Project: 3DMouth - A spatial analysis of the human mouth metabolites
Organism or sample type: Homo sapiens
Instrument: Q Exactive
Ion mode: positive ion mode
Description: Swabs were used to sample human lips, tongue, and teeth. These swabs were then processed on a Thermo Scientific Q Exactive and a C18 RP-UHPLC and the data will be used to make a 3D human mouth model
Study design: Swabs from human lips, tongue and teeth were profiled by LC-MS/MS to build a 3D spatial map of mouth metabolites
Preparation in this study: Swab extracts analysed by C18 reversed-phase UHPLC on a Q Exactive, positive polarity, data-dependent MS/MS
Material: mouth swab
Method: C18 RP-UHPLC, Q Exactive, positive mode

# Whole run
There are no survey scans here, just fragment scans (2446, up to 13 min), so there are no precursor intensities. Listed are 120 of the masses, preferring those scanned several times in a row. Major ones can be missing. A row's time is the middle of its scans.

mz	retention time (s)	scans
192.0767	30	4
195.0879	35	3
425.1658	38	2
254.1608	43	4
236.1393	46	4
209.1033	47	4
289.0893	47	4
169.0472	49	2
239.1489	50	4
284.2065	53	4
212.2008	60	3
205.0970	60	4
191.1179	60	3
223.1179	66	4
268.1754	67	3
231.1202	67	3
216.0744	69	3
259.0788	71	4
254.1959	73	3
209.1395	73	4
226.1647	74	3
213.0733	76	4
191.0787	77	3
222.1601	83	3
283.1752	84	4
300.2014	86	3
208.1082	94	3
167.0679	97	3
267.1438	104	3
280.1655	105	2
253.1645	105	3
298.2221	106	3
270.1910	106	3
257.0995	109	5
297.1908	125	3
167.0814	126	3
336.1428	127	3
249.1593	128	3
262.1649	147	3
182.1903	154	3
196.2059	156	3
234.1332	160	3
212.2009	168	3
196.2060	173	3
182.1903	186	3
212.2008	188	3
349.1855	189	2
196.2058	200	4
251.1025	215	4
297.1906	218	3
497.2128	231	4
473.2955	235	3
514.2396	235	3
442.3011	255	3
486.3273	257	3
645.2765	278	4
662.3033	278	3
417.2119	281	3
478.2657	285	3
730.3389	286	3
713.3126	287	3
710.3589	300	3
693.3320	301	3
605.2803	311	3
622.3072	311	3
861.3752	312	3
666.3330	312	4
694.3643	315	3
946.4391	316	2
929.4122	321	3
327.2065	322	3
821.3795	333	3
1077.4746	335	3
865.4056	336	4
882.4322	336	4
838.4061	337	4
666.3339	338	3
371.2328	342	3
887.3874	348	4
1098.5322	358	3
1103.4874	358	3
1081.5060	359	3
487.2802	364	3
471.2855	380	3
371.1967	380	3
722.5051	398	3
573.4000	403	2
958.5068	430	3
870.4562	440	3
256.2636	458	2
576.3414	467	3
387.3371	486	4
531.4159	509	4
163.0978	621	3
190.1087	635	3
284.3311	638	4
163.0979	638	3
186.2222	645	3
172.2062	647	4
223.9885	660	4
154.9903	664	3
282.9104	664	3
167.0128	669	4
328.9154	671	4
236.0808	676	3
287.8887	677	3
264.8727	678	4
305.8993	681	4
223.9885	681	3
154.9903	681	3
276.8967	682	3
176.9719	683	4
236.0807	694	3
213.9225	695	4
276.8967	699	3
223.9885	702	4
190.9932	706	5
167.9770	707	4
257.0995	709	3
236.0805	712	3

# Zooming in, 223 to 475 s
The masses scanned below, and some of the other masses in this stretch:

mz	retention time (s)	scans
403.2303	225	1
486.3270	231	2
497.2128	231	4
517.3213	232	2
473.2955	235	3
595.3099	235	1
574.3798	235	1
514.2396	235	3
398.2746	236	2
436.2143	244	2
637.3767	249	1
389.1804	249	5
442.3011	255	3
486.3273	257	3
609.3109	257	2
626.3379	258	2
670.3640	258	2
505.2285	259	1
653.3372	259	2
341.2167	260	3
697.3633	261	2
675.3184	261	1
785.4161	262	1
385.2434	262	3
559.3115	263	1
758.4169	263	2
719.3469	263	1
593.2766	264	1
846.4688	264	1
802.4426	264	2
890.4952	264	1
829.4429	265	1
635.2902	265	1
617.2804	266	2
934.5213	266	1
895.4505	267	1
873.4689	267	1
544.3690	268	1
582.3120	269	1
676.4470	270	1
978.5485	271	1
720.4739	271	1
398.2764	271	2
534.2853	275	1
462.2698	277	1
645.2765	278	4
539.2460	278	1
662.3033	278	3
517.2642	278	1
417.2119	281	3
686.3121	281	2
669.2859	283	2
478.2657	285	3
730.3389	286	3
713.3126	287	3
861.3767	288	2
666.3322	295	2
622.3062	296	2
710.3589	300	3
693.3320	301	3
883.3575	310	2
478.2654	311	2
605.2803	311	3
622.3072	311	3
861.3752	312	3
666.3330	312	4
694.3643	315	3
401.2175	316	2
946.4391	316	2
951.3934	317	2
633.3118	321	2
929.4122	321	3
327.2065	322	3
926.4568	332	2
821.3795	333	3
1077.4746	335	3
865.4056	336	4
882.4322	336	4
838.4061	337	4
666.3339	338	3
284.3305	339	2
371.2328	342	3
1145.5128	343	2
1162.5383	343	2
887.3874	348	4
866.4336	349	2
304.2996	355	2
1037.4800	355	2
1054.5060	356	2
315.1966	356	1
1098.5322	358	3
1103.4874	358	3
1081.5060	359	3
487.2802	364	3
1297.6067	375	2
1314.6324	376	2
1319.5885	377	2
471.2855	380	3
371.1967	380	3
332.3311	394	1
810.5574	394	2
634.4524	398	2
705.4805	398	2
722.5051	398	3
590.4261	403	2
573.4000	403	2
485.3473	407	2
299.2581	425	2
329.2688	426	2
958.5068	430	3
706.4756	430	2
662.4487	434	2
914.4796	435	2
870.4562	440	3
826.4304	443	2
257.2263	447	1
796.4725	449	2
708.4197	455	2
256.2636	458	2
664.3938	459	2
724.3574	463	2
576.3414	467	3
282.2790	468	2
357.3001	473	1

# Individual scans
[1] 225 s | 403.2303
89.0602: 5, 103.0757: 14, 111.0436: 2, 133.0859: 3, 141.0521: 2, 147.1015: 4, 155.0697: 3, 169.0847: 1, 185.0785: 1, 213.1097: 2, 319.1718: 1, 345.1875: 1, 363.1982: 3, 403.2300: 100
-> Likely formula C18H36O8 ([M+Na]+, ion C18H36NaO8+). Confidence 0.90. Likely class: Organooxygen compounds.
Peaks:
- 89.0602: C4H9O2+
- 103.0757: C5H11O2+
- 111.0436: C6H7O2+
- 141.0521: C5H10NaO3+
- 147.1015: C7H15O3+
- 169.0847: C7H14NaO3+
- 185.0785: C7H14NaO4+
- 213.1097: C9H18NaO4+ (C9H18O4 lost)
- 319.1718: C13H28NaO7+ (C5H8O lost)
- 345.1875: C15H30NaO7+ (C3H6O lost)
- 363.1982: C15H32NaO8+ (C3H4 lost)
- 403.2300: C18H36NaO8+ precursor

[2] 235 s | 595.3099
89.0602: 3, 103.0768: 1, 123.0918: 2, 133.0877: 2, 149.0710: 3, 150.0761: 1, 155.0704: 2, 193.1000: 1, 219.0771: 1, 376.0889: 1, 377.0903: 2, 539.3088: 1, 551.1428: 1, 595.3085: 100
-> Likely formula C26H52O12 ([M+K]+, ion C26H52KO12+). Confidence 0.91. Likely class: Organooxygen compounds. Another ion of the same compound would help confirm this.
Peaks:
- 89.0602: C4H9O2+
- 103.0768: C5H11O2+
- 219.0771: C11H16KO2+
- 595.3085: C26H52KO12+ precursor

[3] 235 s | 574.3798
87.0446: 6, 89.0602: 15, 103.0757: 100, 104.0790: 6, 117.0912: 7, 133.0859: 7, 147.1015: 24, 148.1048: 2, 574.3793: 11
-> Comes out with scan 2, and together they fit one molecule, C26H52O12, as [M+K]+ there and [M+NH4]+ here. Tentatively C=CCOCCOCCOCCOCCOCCOCCOCCOCCOCCOCCOCCOC (C26H52O12, [M+NH4]+). Confidence 0.50. Likely class: Organooxygen compounds.
Peaks:
- 87.0446: C4H7O2+
- 89.0602: C4H9O2+
- 103.0757: C5H11O2+
- 117.0912: C6H13O2+
- 147.1015: C7H15O3+
- 574.3793: C26H56NO12+ precursor
Ranked candidates for C26H52O12 [M+NH4]+:
- C=CCOCCOCCOCCOCCOCCOCCOCCOCCOCCOCCOCCOC, p=0.50
- COCCOCCOCCOCCOCCOCCOCCOCCOCCOCCOC1CCCCO1, p=0.06
- COCCOCCOCCOCCOCCOCCOCCOCCOCCOCCC(=O)OC(C)(C)C, p=0.05
- not listed, p=0.39

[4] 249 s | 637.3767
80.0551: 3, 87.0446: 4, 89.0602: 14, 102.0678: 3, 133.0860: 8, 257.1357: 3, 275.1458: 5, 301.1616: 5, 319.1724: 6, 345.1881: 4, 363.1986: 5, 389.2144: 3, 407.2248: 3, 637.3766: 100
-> Likely formula C29H58O13 ([M+Na]+, ion C29H58NaO13+). Another ion of the same compound would help confirm this. Confidence 0.73.
Peaks:
- 87.0446: C4H7O2+
- 89.0602: C4H9O2+
- 363.1986: C15H32NaO8+
- 389.2144: C17H34NaO8+
- 637.3766: C29H58NaO13+ precursor

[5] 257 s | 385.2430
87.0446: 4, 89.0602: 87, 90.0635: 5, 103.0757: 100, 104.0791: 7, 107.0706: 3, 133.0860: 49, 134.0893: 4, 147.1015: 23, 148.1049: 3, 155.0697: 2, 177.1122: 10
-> Tentatively COCCOCCOCCOCCOCCOCCOCCOCCO (C17H36O9, [M+H]+). Confidence 0.53. Likely class: Organooxygen compounds.
Peaks:
- 87.0446: C4H7O2+
- 89.0602: C4H9O2+
- 103.0757: C5H11O2+
- 147.1015: C7H15O3+
- 177.1122: C8H17O4+
Ranked candidates for C17H36O9 [M+H]+:
- COCCOCCOCCOCCOCCOCCOCCOCCO, p=0.53
- not listed, p=0.47

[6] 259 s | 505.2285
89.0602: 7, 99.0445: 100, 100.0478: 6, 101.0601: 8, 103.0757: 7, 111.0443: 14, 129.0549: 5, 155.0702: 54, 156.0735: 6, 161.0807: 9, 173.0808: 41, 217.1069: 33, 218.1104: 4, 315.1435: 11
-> The ion is C23H37O12+. Confidence 0.96. Likely class: Carboxylic acids and derivatives.
Peaks:
- 89.0602: C4H9O2+
- 99.0445: C5H7O2+
- 101.0601: C5H9O2+
- 103.0757: C5H11O2+
- 111.0443: C6H7O2+
- 129.0549: C6H9O3+
- 161.0807: C7H13O4+
- 173.0808: C8H13O4+
- 217.1069: C10H17O5+
- 315.1435: C15H23O7+ (C8H14O5 lost)

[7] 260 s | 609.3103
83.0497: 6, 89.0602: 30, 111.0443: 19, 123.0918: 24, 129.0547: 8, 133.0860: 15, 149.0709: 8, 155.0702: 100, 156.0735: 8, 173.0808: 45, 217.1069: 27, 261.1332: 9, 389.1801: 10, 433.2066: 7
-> Best ion formula, uncertain: C28H49O14+. Confidence 0.85.
Peaks:
- 83.0497: C5H7O+
- 89.0602: C4H9O2+
- 111.0443: C6H7O2+
- 129.0547: C6H9O3+
- 173.0808: C8H13O4+
- 217.1069: C10H17O5+
- 261.1332: C12H21O6+
- 389.1801: C18H29O9+
- 433.2066: C20H33O10+ (C8H16O4 lost)

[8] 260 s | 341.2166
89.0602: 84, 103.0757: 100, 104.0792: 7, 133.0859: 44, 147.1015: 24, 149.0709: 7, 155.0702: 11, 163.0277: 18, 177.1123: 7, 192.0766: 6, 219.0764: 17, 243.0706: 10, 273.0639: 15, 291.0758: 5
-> Tentatively COCCOCCOCCOCCOCCOCCOCCO or a related isomer (C15H32O8, [M+H]+). Confidence 0.52. Likely class: Organooxygen compounds.
Peaks:
- 89.0602: C4H9O2+
- 103.0757: C5H11O2+
- 147.1015: C7H15O3+ (C8H18O5 lost)
- 177.1123: C8H17O4+ (C7H16O4 lost)
Ranked candidates for C15H32O8 [M+H]+:
- COCCOCCOCCOCCOCCOCCOCCO, p=0.48
- not listed, p=0.52

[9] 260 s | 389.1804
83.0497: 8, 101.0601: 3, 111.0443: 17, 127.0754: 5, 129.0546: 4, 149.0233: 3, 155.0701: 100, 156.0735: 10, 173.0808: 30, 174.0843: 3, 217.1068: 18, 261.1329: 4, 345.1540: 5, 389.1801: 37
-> Tentatively 1,4,7,14,17-pentaoxacyclotricosane-8,13,18,23-tetrone, O=C1CCCCC(=O)OCCOC(=O)CCCCC(=O)OCCOCCO1 or a related isomer (C18H28O9, [M+H]+). Confidence 0.52.
Peaks:
- 83.0497: C5H7O+
- 111.0443: C6H7O2+
- 127.0754: C7H11O2+
- 173.0808: C8H13O4+
- 217.1068: C10H17O5+ (C8H12O4 lost)
- 261.1329: C12H21O6+ (C6H8O3 lost)
- 345.1540: C16H25O8+ (C2H4O lost)
- 389.1801: C18H29O9+ precursor
Ranked candidates for C18H28O9 [M+H]+:
- 1,4,7,14,17-pentaoxacyclotricosane-8,13,18,23-tetrone, O=C1CCCCC(=O)OCCOC(=O)CCCCC(=O)OCCOCCO1, p=0.38
- not listed, p=0.62

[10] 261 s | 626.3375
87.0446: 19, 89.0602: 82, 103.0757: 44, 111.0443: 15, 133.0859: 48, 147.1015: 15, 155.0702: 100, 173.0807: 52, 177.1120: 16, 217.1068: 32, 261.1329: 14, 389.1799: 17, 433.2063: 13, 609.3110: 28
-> Best ion formula, uncertain: C28H52NO14+. Another ion of the same compound would help confirm this. Confidence 0.65.
Peaks:
- 87.0446: C4H7O2+
- 89.0602: C4H9O2+
- 103.0757: C5H11O2+
- 111.0443: C6H7O2+
- 147.1015: C7H15O3+
- 173.0807: C8H13O4+
- 177.1120: C8H17O4+
- 217.1068: C10H17O5+
- 261.1329: C12H21O6+
- 389.1799: C18H29O9+
- 433.2063: C20H33O10+ (C8H19NO4 lost)
- 609.3110: C28H49O14+ (NH3 lost)

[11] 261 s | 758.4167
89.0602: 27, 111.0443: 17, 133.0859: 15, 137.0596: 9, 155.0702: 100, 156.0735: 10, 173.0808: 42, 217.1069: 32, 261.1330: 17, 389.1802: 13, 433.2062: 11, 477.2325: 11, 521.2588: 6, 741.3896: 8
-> Best ion formula, uncertain: C34H64NO17+. Confidence 0.60.
Peaks:
- 89.0602: C4H9O2+
- 111.0443: C6H7O2+
- 137.0596: C8H9O2+
- 173.0808: C8H13O4+
- 217.1069: C10H17O5+
- 261.1330: C12H21O6+
- 389.1802: C18H29O9+
- 433.2062: C20H33O10+
- 477.2325: C22H37O11+
- 521.2588: C24H41O12+
- 741.3896: C34H61O17+ (NH3 lost)

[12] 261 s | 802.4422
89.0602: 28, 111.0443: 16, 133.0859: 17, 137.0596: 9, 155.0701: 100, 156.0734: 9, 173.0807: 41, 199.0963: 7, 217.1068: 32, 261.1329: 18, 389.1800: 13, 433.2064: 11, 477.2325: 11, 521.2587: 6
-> Best ion formula, uncertain: C36H68NO18+. Confidence 0.81.
Peaks:
- 89.0602: C4H9O2+
- 111.0443: C6H7O2+
- 137.0596: C8H9O2+
- 173.0807: C8H13O4+
- 199.0963: C10H15O4+
- 217.1068: C10H17O5+
- 261.1329: C12H21O6+
- 389.1800: C18H29O9+
- 477.2325: C22H37O11+
- 521.2587: C24H41O12+

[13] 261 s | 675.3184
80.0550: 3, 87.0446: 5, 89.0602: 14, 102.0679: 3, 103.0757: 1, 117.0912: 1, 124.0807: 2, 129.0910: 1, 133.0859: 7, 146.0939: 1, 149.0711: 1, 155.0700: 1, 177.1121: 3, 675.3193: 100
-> The ion is C30H52NaO15+. Another ion of the same compound would help confirm this. Confidence 0.92.
Peaks:
- 87.0446: C4H7O2+
- 89.0602: C4H9O2+
- 103.0757: C5H11O2+
- 117.0912: C6H13O2+
- 129.0910: C7H13O2+
- 177.1121: C8H17O4+
- 675.3193: C30H52NaO15+ precursor

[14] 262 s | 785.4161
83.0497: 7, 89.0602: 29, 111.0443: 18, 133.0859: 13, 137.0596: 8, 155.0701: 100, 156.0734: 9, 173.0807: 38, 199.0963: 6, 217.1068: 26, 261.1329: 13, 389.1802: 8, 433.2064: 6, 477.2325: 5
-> Best ion formula, uncertain: C36H65O18+. Another ion of the same compound would help confirm this. Confidence 0.77.
Peaks:
- 83.0497: C5H7O+
- 89.0602: C4H9O2+
- 111.0443: C6H7O2+
- 137.0596: C8H9O2+
- 173.0807: C8H13O4+
- 199.0963: C10H15O4+
- 217.1068: C10H17O5+
- 261.1329: C12H21O6+
- 389.1802: C18H29O9+
- 433.2064: C20H33O10+
- 477.2325: C22H37O11+

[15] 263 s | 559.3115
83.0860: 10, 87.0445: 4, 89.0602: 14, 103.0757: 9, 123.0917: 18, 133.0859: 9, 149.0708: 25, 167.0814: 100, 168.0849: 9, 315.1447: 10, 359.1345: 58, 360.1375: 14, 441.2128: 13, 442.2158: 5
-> Small ions: 89.0602 C4H9O2+, 83.0860 C6H11+.

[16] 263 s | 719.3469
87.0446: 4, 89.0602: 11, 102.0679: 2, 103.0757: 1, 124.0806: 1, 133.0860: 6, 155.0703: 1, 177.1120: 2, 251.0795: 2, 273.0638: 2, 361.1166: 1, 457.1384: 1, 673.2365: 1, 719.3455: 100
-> Likely formula C32H56O16 ([M+Na]+, ion C32H56NaO16+). Another ion of the same compound would help confirm this. Confidence 0.84.
Peaks:
- 87.0446: C4H7O2+
- 89.0602: C4H9O2+
- 103.0757: C5H11O2+
- 177.1120: C8H17O4+
- 273.0638: C11H13O8+
- 361.1166: C15H21O10+
- 719.3455: C32H56NaO16+ precursor

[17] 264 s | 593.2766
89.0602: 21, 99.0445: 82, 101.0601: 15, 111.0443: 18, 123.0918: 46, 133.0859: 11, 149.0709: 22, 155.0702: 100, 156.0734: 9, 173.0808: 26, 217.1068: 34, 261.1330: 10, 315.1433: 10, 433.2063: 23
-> Best ion formula, uncertain: C27H45O14+. Another ion of the same compound would help confirm this. Confidence 0.69.
Peaks:
- 89.0602: C4H9O2+
- 99.0445: C5H7O2+
- 101.0601: C5H9O2+
- 111.0443: C6H7O2+
- 173.0808: C8H13O4+
- 217.1068: C10H17O5+
- 261.1330: C12H21O6+
- 315.1433: C15H23O7+
- 433.2063: C20H33O10+ (C7H12O4 lost)

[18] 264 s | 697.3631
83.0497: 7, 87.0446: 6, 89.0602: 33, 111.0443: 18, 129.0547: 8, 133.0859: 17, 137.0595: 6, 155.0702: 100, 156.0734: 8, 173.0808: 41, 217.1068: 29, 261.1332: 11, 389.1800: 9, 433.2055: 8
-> Appears at about the same time as scan 16, and together they fit one molecule, C32H56O16, as [M+Na]+ there and [M+H]+ here. The ion is then C32H57O16+.
Peaks:
- 83.0497: C5H7O+
- 87.0446: C4H7O2+
- 89.0602: C4H9O2+
- 111.0443: C6H7O2+
- 129.0547: C6H9O3+
- 137.0595: C8H9O2+
- 173.0808: C8H13O4+
- 217.1068: C10H17O5+
- 261.1332: C12H21O6+
- 389.1800: C18H29O9+
- 433.2055: C20H33O10+

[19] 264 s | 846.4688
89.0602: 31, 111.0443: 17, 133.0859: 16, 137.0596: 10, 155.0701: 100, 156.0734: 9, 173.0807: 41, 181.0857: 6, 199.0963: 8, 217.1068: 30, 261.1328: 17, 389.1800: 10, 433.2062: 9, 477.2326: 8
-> Best ion formula, uncertain: C38H72NO19+. Confidence 0.53.
Peaks:
- 89.0602: C4H9O2+
- 111.0443: C6H7O2+
- 137.0596: C8H9O2+
- 173.0807: C8H13O4+
- 181.0857: C10H13O3+
- 199.0963: C10H15O4+
- 217.1068: C10H17O5+
- 261.1328: C12H21O6+
- 389.1800: C18H29O9+
- 477.2326: C22H37O11+

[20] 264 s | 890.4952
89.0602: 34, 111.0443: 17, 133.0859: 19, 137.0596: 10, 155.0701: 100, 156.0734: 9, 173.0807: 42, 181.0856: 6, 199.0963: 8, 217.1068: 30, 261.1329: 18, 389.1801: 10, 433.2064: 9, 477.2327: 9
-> Best ion formula, uncertain: C40H76NO20+. Confidence 0.85.
Peaks:
- 89.0602: C4H9O2+
- 111.0443: C6H7O2+
- 137.0596: C8H9O2+
- 173.0807: C8H13O4+
- 181.0856: C10H13O3+
- 199.0963: C10H15O4+
- 217.1068: C10H17O5+
- 261.1329: C12H21O6+
- 389.1801: C18H29O9+

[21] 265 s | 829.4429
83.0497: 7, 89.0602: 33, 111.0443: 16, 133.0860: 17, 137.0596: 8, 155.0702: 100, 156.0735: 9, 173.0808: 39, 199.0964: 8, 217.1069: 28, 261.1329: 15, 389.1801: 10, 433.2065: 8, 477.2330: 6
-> Small ions: 89.0602 C4H9O2+. Possible markers: 89.0602 (polyethylene glycol unit).

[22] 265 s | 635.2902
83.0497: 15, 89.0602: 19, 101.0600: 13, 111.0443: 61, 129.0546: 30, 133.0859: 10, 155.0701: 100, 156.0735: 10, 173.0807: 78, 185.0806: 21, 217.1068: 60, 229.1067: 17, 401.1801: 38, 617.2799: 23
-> Likely formula C29H46O15 ([M+H]+, ion C29H47O15+). Confidence 0.86.
Peaks:
- 83.0497: C5H7O+
- 89.0602: C4H9O2+
- 101.0600: C5H9O2+
- 111.0443: C6H7O2+
- 129.0546: C6H9O3+
- 173.0807: C8H13O4+
- 185.0806: C9H13O4+
- 217.1068: C10H17O5+
- 229.1067: C11H17O5+
- 401.1801: C19H29O9+
- 617.2799: C29H45O14+ (H2O lost)

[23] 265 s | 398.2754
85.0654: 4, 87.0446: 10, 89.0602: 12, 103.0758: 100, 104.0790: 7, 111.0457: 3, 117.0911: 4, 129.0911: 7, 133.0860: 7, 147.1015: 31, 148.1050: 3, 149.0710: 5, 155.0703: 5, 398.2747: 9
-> Tentatively C=CCOCCOCCOCCOCCOCCOCCOCCOC (C18H36O8, [M+NH4]+). Confidence 0.61. Likely class: Organooxygen compounds. This scan alone may not settle the call.
Peaks:
- 85.0654: C5H9O+
- 87.0446: C4H7O2+
- 89.0602: C4H9O2+
- 103.0758: C5H11O2+
- 129.0911: C7H13O2+
- 147.1015: C7H15O3+
- 398.2747: C18H40NO8+ precursor
Ranked candidates for C18H36O8 [M+NH4]+:
- C=CCOCCOCCOCCOCCOCCOCCOCCOC, p=0.61
- not listed, p=0.39

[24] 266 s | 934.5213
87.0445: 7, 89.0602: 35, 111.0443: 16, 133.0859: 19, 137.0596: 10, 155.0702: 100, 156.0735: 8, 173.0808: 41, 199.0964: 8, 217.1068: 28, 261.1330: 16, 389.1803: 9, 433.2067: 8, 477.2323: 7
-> Small ions: 89.0602 C4H9O2+, 87.0445 C4H7O2+. Possible markers: 89.0602 (polyethylene glycol unit).

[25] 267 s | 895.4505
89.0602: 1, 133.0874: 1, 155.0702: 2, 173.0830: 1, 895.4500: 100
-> Best ion formula, uncertain: C40H72NaO20+. Another ion of the same compound would help confirm this. Confidence 0.83.
Peaks:
- 89.0602: C4H9O2+
- 173.0830: C8H13O4+
- 895.4500: C40H72NaO20+ precursor

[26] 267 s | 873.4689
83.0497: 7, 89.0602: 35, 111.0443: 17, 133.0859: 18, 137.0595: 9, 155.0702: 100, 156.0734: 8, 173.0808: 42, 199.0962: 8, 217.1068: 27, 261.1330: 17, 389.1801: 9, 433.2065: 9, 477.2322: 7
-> Best ion formula, uncertain: C40H73O20+. Another ion of the same compound would help confirm this. Confidence 0.68.
Peaks:
- 83.0497: C5H7O+
- 89.0602: C4H9O2+
- 111.0443: C6H7O2+
- 137.0595: C8H9O2+
- 173.0808: C8H13O4+
- 199.0962: C10H15O4+
- 217.1068: C10H17O5+
- 261.1330: C12H21O6+
- 389.1801: C18H29O9+
- 433.2065: C20H33O10+

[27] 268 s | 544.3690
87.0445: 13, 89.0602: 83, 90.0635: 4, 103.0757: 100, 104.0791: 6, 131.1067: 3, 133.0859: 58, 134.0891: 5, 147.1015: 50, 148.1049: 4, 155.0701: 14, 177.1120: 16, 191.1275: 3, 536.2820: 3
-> Likely formula C25H50O11 ([M+NH4]+, ion C25H54NO11+). Confidence 0.89.
Peaks:
- 87.0445: C4H7O2+
- 89.0602: C4H9O2+
- 103.0757: C5H11O2+
- 147.1015: C7H15O3+
- 177.1120: C8H17O4+

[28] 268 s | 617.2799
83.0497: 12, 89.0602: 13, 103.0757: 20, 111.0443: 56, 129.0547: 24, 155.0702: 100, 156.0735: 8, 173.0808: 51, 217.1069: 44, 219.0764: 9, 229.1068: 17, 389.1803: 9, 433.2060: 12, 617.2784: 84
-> Elutes with scan 22, and the two masses fit one molecule, C29H46O15, as [M+H]+ there and [M+H-H2O]+ here. From this scan alone: Likely formula C27H46O14 ([M+Na]+, ion C27H46NaO14+). Another ion of the same compound would help confirm this. Confidence 0.72.
Peaks:
- 83.0497: C5H7O+
- 89.0602: C4H9O2+
- 103.0757: C5H11O2+
- 111.0443: C6H7O2+
- 129.0547: C6H9O3+
- 173.0808: C8H13O4+
- 617.2784: C27H46NaO14+ precursor

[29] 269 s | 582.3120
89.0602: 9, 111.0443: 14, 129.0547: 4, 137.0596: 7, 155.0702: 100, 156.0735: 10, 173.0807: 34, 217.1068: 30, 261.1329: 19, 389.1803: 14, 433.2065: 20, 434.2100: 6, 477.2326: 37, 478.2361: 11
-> Best ion formula, uncertain: C26H48NO13+. Confidence 0.54.
Peaks:
- 89.0602: C4H9O2+
- 111.0443: C6H7O2+
- 129.0547: C6H9O3+
- 137.0596: C8H9O2+
- 173.0807: C8H13O4+
- 217.1068: C10H17O5+
- 261.1329: C12H21O6+
- 389.1803: C18H29O9+ (C8H19NO4 lost)
- 433.2065: C20H33O10+ (C6H15NO3 lost)
- 477.2326: C22H37O11+ (C4H11NO2 lost)

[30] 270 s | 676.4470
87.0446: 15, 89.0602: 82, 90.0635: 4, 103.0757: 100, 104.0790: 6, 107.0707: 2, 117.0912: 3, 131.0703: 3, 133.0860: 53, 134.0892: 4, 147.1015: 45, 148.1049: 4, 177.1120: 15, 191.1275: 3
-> Likely formula C31H62O14 ([M+NH4]+, ion C31H66NO14+). Confidence 0.75.
Peaks:
- 87.0446: C4H7O2+
- 89.0602: C4H9O2+
- 103.0757: C5H11O2+
- 147.1015: C7H15O3+
- 177.1120: C8H17O4+

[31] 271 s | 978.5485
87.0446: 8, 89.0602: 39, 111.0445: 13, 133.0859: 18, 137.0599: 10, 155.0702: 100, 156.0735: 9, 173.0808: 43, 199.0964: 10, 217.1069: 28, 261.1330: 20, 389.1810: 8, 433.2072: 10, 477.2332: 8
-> Small ions: 89.0602 C4H9O2+, 87.0446 C4H7O2+. Possible markers: 89.0602 (polyethylene glycol unit).

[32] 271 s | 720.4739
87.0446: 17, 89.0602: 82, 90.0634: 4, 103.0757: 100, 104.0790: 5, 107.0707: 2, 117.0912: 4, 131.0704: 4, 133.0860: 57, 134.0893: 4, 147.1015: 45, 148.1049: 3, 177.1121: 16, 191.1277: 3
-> Likely formula C33H66O15 ([M+NH4]+, ion C33H70NO15+). Confidence 0.87.
Peaks:
- 87.0446: C4H7O2+
- 89.0602: C4H9O2+
- 103.0757: C5H11O2+
- 147.1015: C7H15O3+
- 177.1121: C8H17O4+

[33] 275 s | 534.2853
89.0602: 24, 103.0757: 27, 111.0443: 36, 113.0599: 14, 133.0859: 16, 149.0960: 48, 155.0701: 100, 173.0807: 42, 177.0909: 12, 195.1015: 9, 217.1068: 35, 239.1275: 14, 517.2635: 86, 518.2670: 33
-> Losses from the precursor: NH3 to 517.2635. Small ions: 89.0602 C4H9O2+. Possible markers: 89.0602 (polyethylene glycol unit).

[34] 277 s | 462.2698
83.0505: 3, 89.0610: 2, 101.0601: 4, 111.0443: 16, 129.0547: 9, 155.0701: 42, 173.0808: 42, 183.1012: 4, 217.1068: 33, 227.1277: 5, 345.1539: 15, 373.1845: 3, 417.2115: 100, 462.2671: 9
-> Losses from the precursor: C2H7N to 417.2115. Formula candidates: C22H40NO9+, score 0.46.

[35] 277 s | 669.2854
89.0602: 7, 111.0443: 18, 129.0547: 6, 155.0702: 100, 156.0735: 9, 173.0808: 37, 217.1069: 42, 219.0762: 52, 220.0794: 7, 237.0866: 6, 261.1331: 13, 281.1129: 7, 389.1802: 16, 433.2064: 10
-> Small ions: 89.0602 C4H9O2+.

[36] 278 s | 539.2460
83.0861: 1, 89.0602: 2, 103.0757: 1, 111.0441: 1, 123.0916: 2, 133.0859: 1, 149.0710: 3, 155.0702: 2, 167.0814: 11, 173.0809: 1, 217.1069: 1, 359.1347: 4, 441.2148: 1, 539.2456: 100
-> Small ions: 89.0602 C4H9O2+, 83.0861 C6H11+. Possible markers: 89.0602 (polyethylene glycol unit).

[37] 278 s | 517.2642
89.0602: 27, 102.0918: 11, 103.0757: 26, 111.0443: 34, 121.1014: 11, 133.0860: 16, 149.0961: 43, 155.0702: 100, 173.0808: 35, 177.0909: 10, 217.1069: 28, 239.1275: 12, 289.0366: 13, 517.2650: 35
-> Small ions: 89.0602 C4H9O2+. Possible markers: 89.0602 (polyethylene glycol unit). Formula candidates: C26H37N4O7+, score 0.09.

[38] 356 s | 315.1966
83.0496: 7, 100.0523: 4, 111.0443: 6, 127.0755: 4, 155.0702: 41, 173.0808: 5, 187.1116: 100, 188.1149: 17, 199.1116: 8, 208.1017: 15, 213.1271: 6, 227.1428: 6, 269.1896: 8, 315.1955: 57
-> Likely formula C20H26O3 ([M+H]+, ion C20H27O3+). Confidence 0.99.
Peaks:
- 83.0496: C5H7O+
- 111.0443: C6H7O2+
- 187.1116: C13H15O+ (C7H12O2 lost)
- 199.1116: C14H15O+ (C6H12O2 lost)
- 213.1271: C15H17O+ (C5H10O2 lost)
- 227.1428: C16H19O+ (C4H8O2 lost)
- 269.1896: C19H25O+ (CH2O2 lost)
- 315.1955: C20H27O3+ precursor
Ranked candidates for C20H26O3 [M+H]+:
- CC(C)c1ccc2c(c1)C(=O)CC1C(C)(C(=O)O)CCCC21C, p=0.07
- CC(C)c1ccc2c(c1)C(=O)CC1C(C)(OC=O)CCCC21C, p=0.03
- not listed, p=0.90

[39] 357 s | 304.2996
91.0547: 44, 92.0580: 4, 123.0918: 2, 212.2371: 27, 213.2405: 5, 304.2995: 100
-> [M]+ of C21H38N: Benzododecinium, CCCCCCCCCCCC[N+](C)(C)Cc1ccccc1, or an isomer much like it. Confidence 0.96. Likely class: Benzene and substituted derivatives.
Peaks:
- 91.0547: C7H7+
- 212.2371: C14H30N+ (C7H8 lost)
- 304.2995: C21H38N+ precursor

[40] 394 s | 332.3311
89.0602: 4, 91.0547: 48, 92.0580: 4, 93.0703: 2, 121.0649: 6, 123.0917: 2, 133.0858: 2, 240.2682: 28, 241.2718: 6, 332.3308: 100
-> [M]+ of C23H42N: Benzyl-dimethyl-tetradecylammonium, CCCCCCCCCCCCCC[N+](C)(C)Cc1ccccc1, or an isomer much like it. Confidence 0.93. Likely class: Benzene and substituted derivatives.
Peaks:
- 91.0547: C7H7+
- 240.2682: C16H34N+ (C7H8 lost)
- 332.3308: C23H42N+ precursor

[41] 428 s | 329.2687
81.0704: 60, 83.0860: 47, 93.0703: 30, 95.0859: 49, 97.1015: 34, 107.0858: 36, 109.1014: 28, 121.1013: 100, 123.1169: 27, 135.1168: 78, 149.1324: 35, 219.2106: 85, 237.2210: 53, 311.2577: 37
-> Likely formula C19H36O4 ([M+H]+, ion C19H37O4+). Confidence 0.99. Likely class: Glycerolipids.
Peaks:
- 81.0704: C6H9+
- 83.0860: C6H11+
- 93.0703: C7H9+
- 95.0859: C7H11+
- 97.1015: C7H13+
- 107.0858: C8H11+
- 109.1014: C8H13+
- 121.1013: C9H13+
- 123.1169: C9H15+
- 135.1168: C10H15+
- 149.1324: C11H17+
- 219.2106: C16H27+
- 237.2210: C16H29O+ (C3H8O3 lost)
- 311.2577: C19H35O3+ (H2O lost)

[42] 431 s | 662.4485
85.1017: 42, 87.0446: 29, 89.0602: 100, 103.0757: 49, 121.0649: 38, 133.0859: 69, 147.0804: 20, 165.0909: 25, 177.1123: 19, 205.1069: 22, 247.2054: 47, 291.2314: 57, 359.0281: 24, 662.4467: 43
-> The ion is C34H64NO11+. Confidence 0.99.
Peaks:
- 85.1017: C6H13+
- 87.0446: C4H7O2+
- 89.0602: C4H9O2+
- 103.0757: C5H11O2+
- 121.0649: C8H9O+
- 147.0804: C10H11O+
- 165.0909: C10H13O2+
- 177.1123: C8H17O4+
- 205.1069: C9H17O5+
- 247.2054: C17H27O+
- 291.2314: C19H31O2+
- 662.4467: C34H64NO11+ precursor

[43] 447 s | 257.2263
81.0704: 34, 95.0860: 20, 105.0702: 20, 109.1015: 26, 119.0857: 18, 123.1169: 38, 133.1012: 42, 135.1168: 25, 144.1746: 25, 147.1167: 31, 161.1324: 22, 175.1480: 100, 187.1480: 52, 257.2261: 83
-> The ion is C19H29+. Confidence 1.00.
Peaks:
- 81.0704: C6H9+ (C13H20 lost)
- 95.0860: C7H11+ (C12H18 lost)
- 105.0702: C8H9+ (C11H20 lost)
- 109.1015: C8H13+ (C11H16 lost)
- 119.0857: C9H11+ (C10H18 lost)
- 123.1169: C9H15+ (C10H14 lost)
- 135.1168: C10H15+ (C9H14 lost)
- 147.1167: C11H15+ (C8H14 lost)
- 161.1324: C12H17+ (C7H12 lost)
- 175.1480: C13H19+ (C6H10 lost)
- 187.1480: C14H19+ (C5H10 lost)
- 257.2261: C19H29+ precursor

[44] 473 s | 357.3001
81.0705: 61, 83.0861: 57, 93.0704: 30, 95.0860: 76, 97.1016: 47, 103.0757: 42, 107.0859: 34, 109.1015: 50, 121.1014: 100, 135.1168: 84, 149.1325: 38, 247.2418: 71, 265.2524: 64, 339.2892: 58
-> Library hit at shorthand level: MG 18:1 | C21H40O4 | [M+H]+.
Peaks:
- 81.0705: C6H9+
- 83.0861: C6H11+
- 93.0704: C7H9+
- 95.0860: C7H11+
- 97.1016: C7H13+
- 107.0859: C8H11+
- 109.1015: C8H13+
- 121.1014: C9H13+
- 135.1168: C10H15+
- 149.1325: C11H17+
- 247.2418: C18H31+
- 265.2524: C18H33O+ (C3H8O3 lost)
- 339.2892: C21H39O3+ (H2O lost)

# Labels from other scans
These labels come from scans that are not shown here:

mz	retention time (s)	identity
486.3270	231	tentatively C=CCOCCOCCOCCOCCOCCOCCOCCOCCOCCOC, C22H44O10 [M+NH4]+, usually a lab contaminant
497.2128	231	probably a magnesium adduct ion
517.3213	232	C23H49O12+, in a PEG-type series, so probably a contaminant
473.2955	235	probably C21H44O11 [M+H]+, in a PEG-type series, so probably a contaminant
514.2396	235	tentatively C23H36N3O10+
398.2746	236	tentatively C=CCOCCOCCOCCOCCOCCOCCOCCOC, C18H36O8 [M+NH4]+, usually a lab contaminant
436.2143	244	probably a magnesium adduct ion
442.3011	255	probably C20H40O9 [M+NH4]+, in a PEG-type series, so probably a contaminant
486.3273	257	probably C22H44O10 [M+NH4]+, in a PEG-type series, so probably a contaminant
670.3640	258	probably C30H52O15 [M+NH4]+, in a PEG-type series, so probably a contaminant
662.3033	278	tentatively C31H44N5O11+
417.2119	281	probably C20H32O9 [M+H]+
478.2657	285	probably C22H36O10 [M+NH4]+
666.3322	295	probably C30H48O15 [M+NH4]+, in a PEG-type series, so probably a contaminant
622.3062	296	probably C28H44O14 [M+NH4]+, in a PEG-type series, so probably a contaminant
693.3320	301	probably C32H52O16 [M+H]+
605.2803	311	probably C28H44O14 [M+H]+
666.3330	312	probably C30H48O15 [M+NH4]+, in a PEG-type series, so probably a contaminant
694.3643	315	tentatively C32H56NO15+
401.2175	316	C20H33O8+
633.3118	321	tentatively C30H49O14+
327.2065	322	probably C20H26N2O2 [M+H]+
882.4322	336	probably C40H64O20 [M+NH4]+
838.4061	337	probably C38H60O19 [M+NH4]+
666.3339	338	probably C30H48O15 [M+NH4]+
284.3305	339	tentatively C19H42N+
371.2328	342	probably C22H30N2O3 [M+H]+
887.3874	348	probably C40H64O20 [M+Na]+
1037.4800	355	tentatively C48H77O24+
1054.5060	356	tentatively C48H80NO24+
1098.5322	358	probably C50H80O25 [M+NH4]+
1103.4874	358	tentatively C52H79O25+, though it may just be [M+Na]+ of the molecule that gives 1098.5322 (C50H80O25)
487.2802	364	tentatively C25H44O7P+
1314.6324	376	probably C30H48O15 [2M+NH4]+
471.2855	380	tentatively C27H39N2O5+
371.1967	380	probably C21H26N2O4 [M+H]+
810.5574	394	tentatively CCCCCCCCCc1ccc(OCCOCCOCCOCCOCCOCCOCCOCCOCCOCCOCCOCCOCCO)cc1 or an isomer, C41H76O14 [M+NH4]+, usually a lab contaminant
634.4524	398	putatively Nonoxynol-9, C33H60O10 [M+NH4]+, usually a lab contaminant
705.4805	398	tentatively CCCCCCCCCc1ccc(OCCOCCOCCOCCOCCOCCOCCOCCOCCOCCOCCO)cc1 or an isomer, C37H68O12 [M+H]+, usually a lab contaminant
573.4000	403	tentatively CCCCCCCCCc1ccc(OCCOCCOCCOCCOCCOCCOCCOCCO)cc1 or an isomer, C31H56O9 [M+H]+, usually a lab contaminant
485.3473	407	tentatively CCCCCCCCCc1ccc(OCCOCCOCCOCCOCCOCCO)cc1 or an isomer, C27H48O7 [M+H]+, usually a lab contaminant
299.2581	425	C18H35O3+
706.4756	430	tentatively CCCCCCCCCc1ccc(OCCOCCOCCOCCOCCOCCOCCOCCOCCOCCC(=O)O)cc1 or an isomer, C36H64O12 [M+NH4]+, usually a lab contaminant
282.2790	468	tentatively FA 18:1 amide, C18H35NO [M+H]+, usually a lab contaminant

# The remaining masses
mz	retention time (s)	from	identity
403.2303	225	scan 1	probably C18H36O8 [M+Na]+
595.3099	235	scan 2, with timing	probably [M+K]+ of the molecule that gives 574.3798 (tentatively C=CCOCCOCCOCCOCCOCCOCCOCCOCCOCCOCCOCCOC), usually a lab contaminant
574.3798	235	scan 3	tentatively C=CCOCCOCCOCCOCCOCCOCCOCCOCCOCCOCCOCCOC, C26H52O12 [M+NH4]+, usually a lab contaminant
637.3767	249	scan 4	probably C29H58O13 [M+Na]+
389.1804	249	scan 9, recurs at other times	tentatively 1,4,7,14,17-pentaoxacyclotricosane-8,13,18,23-tetrone or an isomer, C18H28O9 [M+H]+, usually a lab contaminant (perhaps background, or a peak's tail)
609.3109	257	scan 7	tentatively C28H49O14+, in a PEG-type series, so probably a contaminant
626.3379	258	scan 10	tentatively C28H52NO14+, in a PEG-type series, so probably a contaminant
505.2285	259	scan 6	C23H37O12+
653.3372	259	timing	probably [M+H]+ of the molecule that gives 670.3640 (C30H52O15), in a PEG-type series, so probably a contaminant
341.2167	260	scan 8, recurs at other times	tentatively COCCOCCOCCOCCOCCOCCOCCO or an isomer, C15H32O8 [M+H]+, usually a lab contaminant (perhaps background, or a peak's tail)
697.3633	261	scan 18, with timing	probably [M+H]+ of the molecule that gives 719.3469 (C32H56O16)
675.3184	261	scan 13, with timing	probably [M+Na]+ of the molecule that gives 670.3640 (C30H52O15), in a PEG-type series, so probably a contaminant
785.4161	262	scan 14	tentatively C36H65O18+, in a PEG-type series, so probably a contaminant
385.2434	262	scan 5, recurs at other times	tentatively COCCOCCOCCOCCOCCOCCOCCOCCO, C17H36O9 [M+H]+, usually a lab contaminant (perhaps background, or a peak's tail)
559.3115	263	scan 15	unlabelled
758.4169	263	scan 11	tentatively C34H64NO17+, in a PEG-type series, so probably a contaminant
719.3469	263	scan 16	probably C32H56O16 [M+Na]+
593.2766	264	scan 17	tentatively C27H45O14+
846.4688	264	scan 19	tentatively C38H72NO19+, in a PEG-type series, so probably a contaminant
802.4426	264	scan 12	tentatively C36H68NO18+, in a PEG-type series, so probably a contaminant
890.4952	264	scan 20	tentatively C40H76NO20+, in a PEG-type series, so probably a contaminant
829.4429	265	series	probably an ethoxylated polymer, in a series 44.026 Da apart in neutral mass
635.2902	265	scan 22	probably C29H46O15 [M+H]+
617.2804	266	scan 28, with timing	probably C27H46O14 [M+Na]+, though it may just be [M+H-H2O]+ of the molecule that gives 635.2902 (C29H46O15)
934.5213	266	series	probably an ethoxylated polymer, in a series 44.026 Da apart in neutral mass
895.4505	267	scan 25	tentatively C40H72NaO20+
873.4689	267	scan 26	tentatively C40H73O20+, in a PEG-type series, so probably a contaminant
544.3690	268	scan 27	probably C25H50O11 [M+NH4]+, in a PEG-type series, so probably a contaminant
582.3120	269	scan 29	tentatively C26H48NO13+, in a PEG-type series, so probably a contaminant
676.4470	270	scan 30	probably C31H62O14 [M+NH4]+, in a PEG-type series, so probably a contaminant
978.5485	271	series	probably an ethoxylated polymer, in a series 44.026 Da apart in neutral mass
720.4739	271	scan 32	probably C33H66O15 [M+NH4]+, in a PEG-type series, so probably a contaminant
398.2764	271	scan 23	tentatively C=CCOCCOCCOCCOCCOCCOCCOCCOC, C18H36O8 [M+NH4]+, usually a lab contaminant
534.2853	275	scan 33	unlabelled
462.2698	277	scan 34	unlabelled
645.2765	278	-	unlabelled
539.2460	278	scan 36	unlabelled
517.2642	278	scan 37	unlabelled
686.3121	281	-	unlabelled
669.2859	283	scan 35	unlabelled
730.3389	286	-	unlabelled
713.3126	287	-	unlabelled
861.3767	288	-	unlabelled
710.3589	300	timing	probably [M+NH4]+ of the molecule that gives 693.3320 (C32H52O16)
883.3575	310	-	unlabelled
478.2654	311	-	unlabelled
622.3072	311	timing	probably [M+NH4]+ of the molecule that gives 605.2803 (C28H44O14)
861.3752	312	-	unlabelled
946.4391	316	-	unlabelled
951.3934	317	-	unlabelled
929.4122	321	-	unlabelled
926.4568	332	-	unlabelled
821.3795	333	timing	probably [M+H]+ of the molecule that gives 838.4061 (C38H60O19)
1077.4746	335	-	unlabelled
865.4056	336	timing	probably [M+H]+ of the molecule that gives 882.4322 (C40H64O20)
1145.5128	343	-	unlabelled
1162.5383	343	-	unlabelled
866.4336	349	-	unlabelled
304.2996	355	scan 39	Benzododecinium or an isomer, C21H38N [M]+, usually a lab contaminant
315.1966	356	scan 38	probably C20H26O3 [M+H]+
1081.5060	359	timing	probably [M+H]+ of the molecule that gives 1098.5322 (C50H80O25)
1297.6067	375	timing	probably [2M+H]+ of the molecule that gives 1314.6324 (C30H48O15)
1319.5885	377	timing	probably [2M+Na]+ of the molecule that gives 1314.6324 (C30H48O15)
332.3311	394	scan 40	Benzyl-dimethyl-tetradecylammonium or an isomer, C23H42N [M]+, usually a lab contaminant
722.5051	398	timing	probably [M+NH4]+ of the molecule that gives 705.4805 (C37H68O12), usually a lab contaminant
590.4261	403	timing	probably [M+NH4]+ of the molecule that gives 573.4000 (tentatively CCCCCCCCCc1ccc(OCCOCCOCCOCCOCCOCCOCCOCCO)cc1 or an isomer), usually a lab contaminant
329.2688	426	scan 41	probably C19H36O4 [M+H]+
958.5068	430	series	probably an ethoxylated polymer, in a series 44.026 Da apart in neutral mass
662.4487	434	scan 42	C34H64NO11+, in a PEG-type series, so probably a contaminant
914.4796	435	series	probably an ethoxylated polymer, in a series 44.026 Da apart in neutral mass
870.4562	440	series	probably an ethoxylated polymer, in a series 44.026 Da apart in neutral mass
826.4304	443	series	probably an ethoxylated polymer, in a series 44.026 Da apart in neutral mass
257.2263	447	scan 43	C19H29+
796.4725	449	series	probably an ethoxylated polymer, in a series 44.026 Da apart in neutral mass
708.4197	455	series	probably an ethoxylated polymer, in a series 44.026 Da apart in neutral mass
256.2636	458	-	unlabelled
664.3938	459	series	probably an ethoxylated polymer, in a series 44.026 Da apart in neutral mass
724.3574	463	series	probably an ethoxylated polymer, in a series 44.026 Da apart in neutral mass
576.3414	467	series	probably an ethoxylated polymer, in a series 44.026 Da apart in neutral mass
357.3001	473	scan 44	putatively MG 18:1, C21H40O4 [M+H]+

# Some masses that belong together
- At 235 s, 2 masses probably come from one molecule, tentatively C=CCOCCOCCOCCOCCOCCOCCOCCOCCOCCOCCOCCOC (C26H52O12), usually a lab contaminant: 574.3798 [M+NH4]+ and 595.3099 [M+K]+.
- At 258 s, 3 masses probably come from one molecule, C30H52O15, in a PEG-type series, so probably a contaminant: 670.3640 [M+NH4]+, 653.3372 [M+H]+ and 675.3184 [M+Na]+.
- At 263 s, 2 masses probably come from one molecule, C32H56O16: 719.3469 [M+Na]+ and 697.3633 [M+H]+.
- At 301 s, 2 masses probably come from one molecule, C32H52O16: 693.3320 [M+H]+ and 710.3589 [M+NH4]+.
- At 311 s, 2 masses probably come from one molecule, C28H44O14: 605.2803 [M+H]+ and 622.3072 [M+NH4]+.
- At 336 s, 2 masses probably come from one molecule, C40H64O20: 882.4322 [M+NH4]+ and 865.4056 [M+H]+.
- At 337 s, 2 masses probably come from one molecule, C38H60O19: 838.4061 [M+NH4]+ and 821.3795 [M+H]+.
- At 358 s, 2 masses probably come from one molecule, C50H80O25: 1098.5322 [M+NH4]+ and 1081.5060 [M+H]+.
- At 376 s, 3 masses probably come from one molecule, C30H48O15: 1314.6324 [2M+NH4]+, 1297.6067 [2M+H]+ and 1319.5885 [2M+Na]+.
- At 398 s, 2 masses probably come from one molecule, tentatively CCCCCCCCCc1ccc(OCCOCCOCCOCCOCCOCCOCCOCCOCCOCCOCCO)cc1 or an isomer (C37H68O12), usually a lab contaminant: 705.4805 [M+H]+ and 722.5051 [M+NH4]+.
- At 403 s, 2 masses probably come from one molecule, tentatively CCCCCCCCCc1ccc(OCCOCCOCCOCCOCCOCCOCCOCCO)cc1 or an isomer (C31H56O9), usually a lab contaminant: 573.4000 [M+H]+ and 590.4261 [M+NH4]+.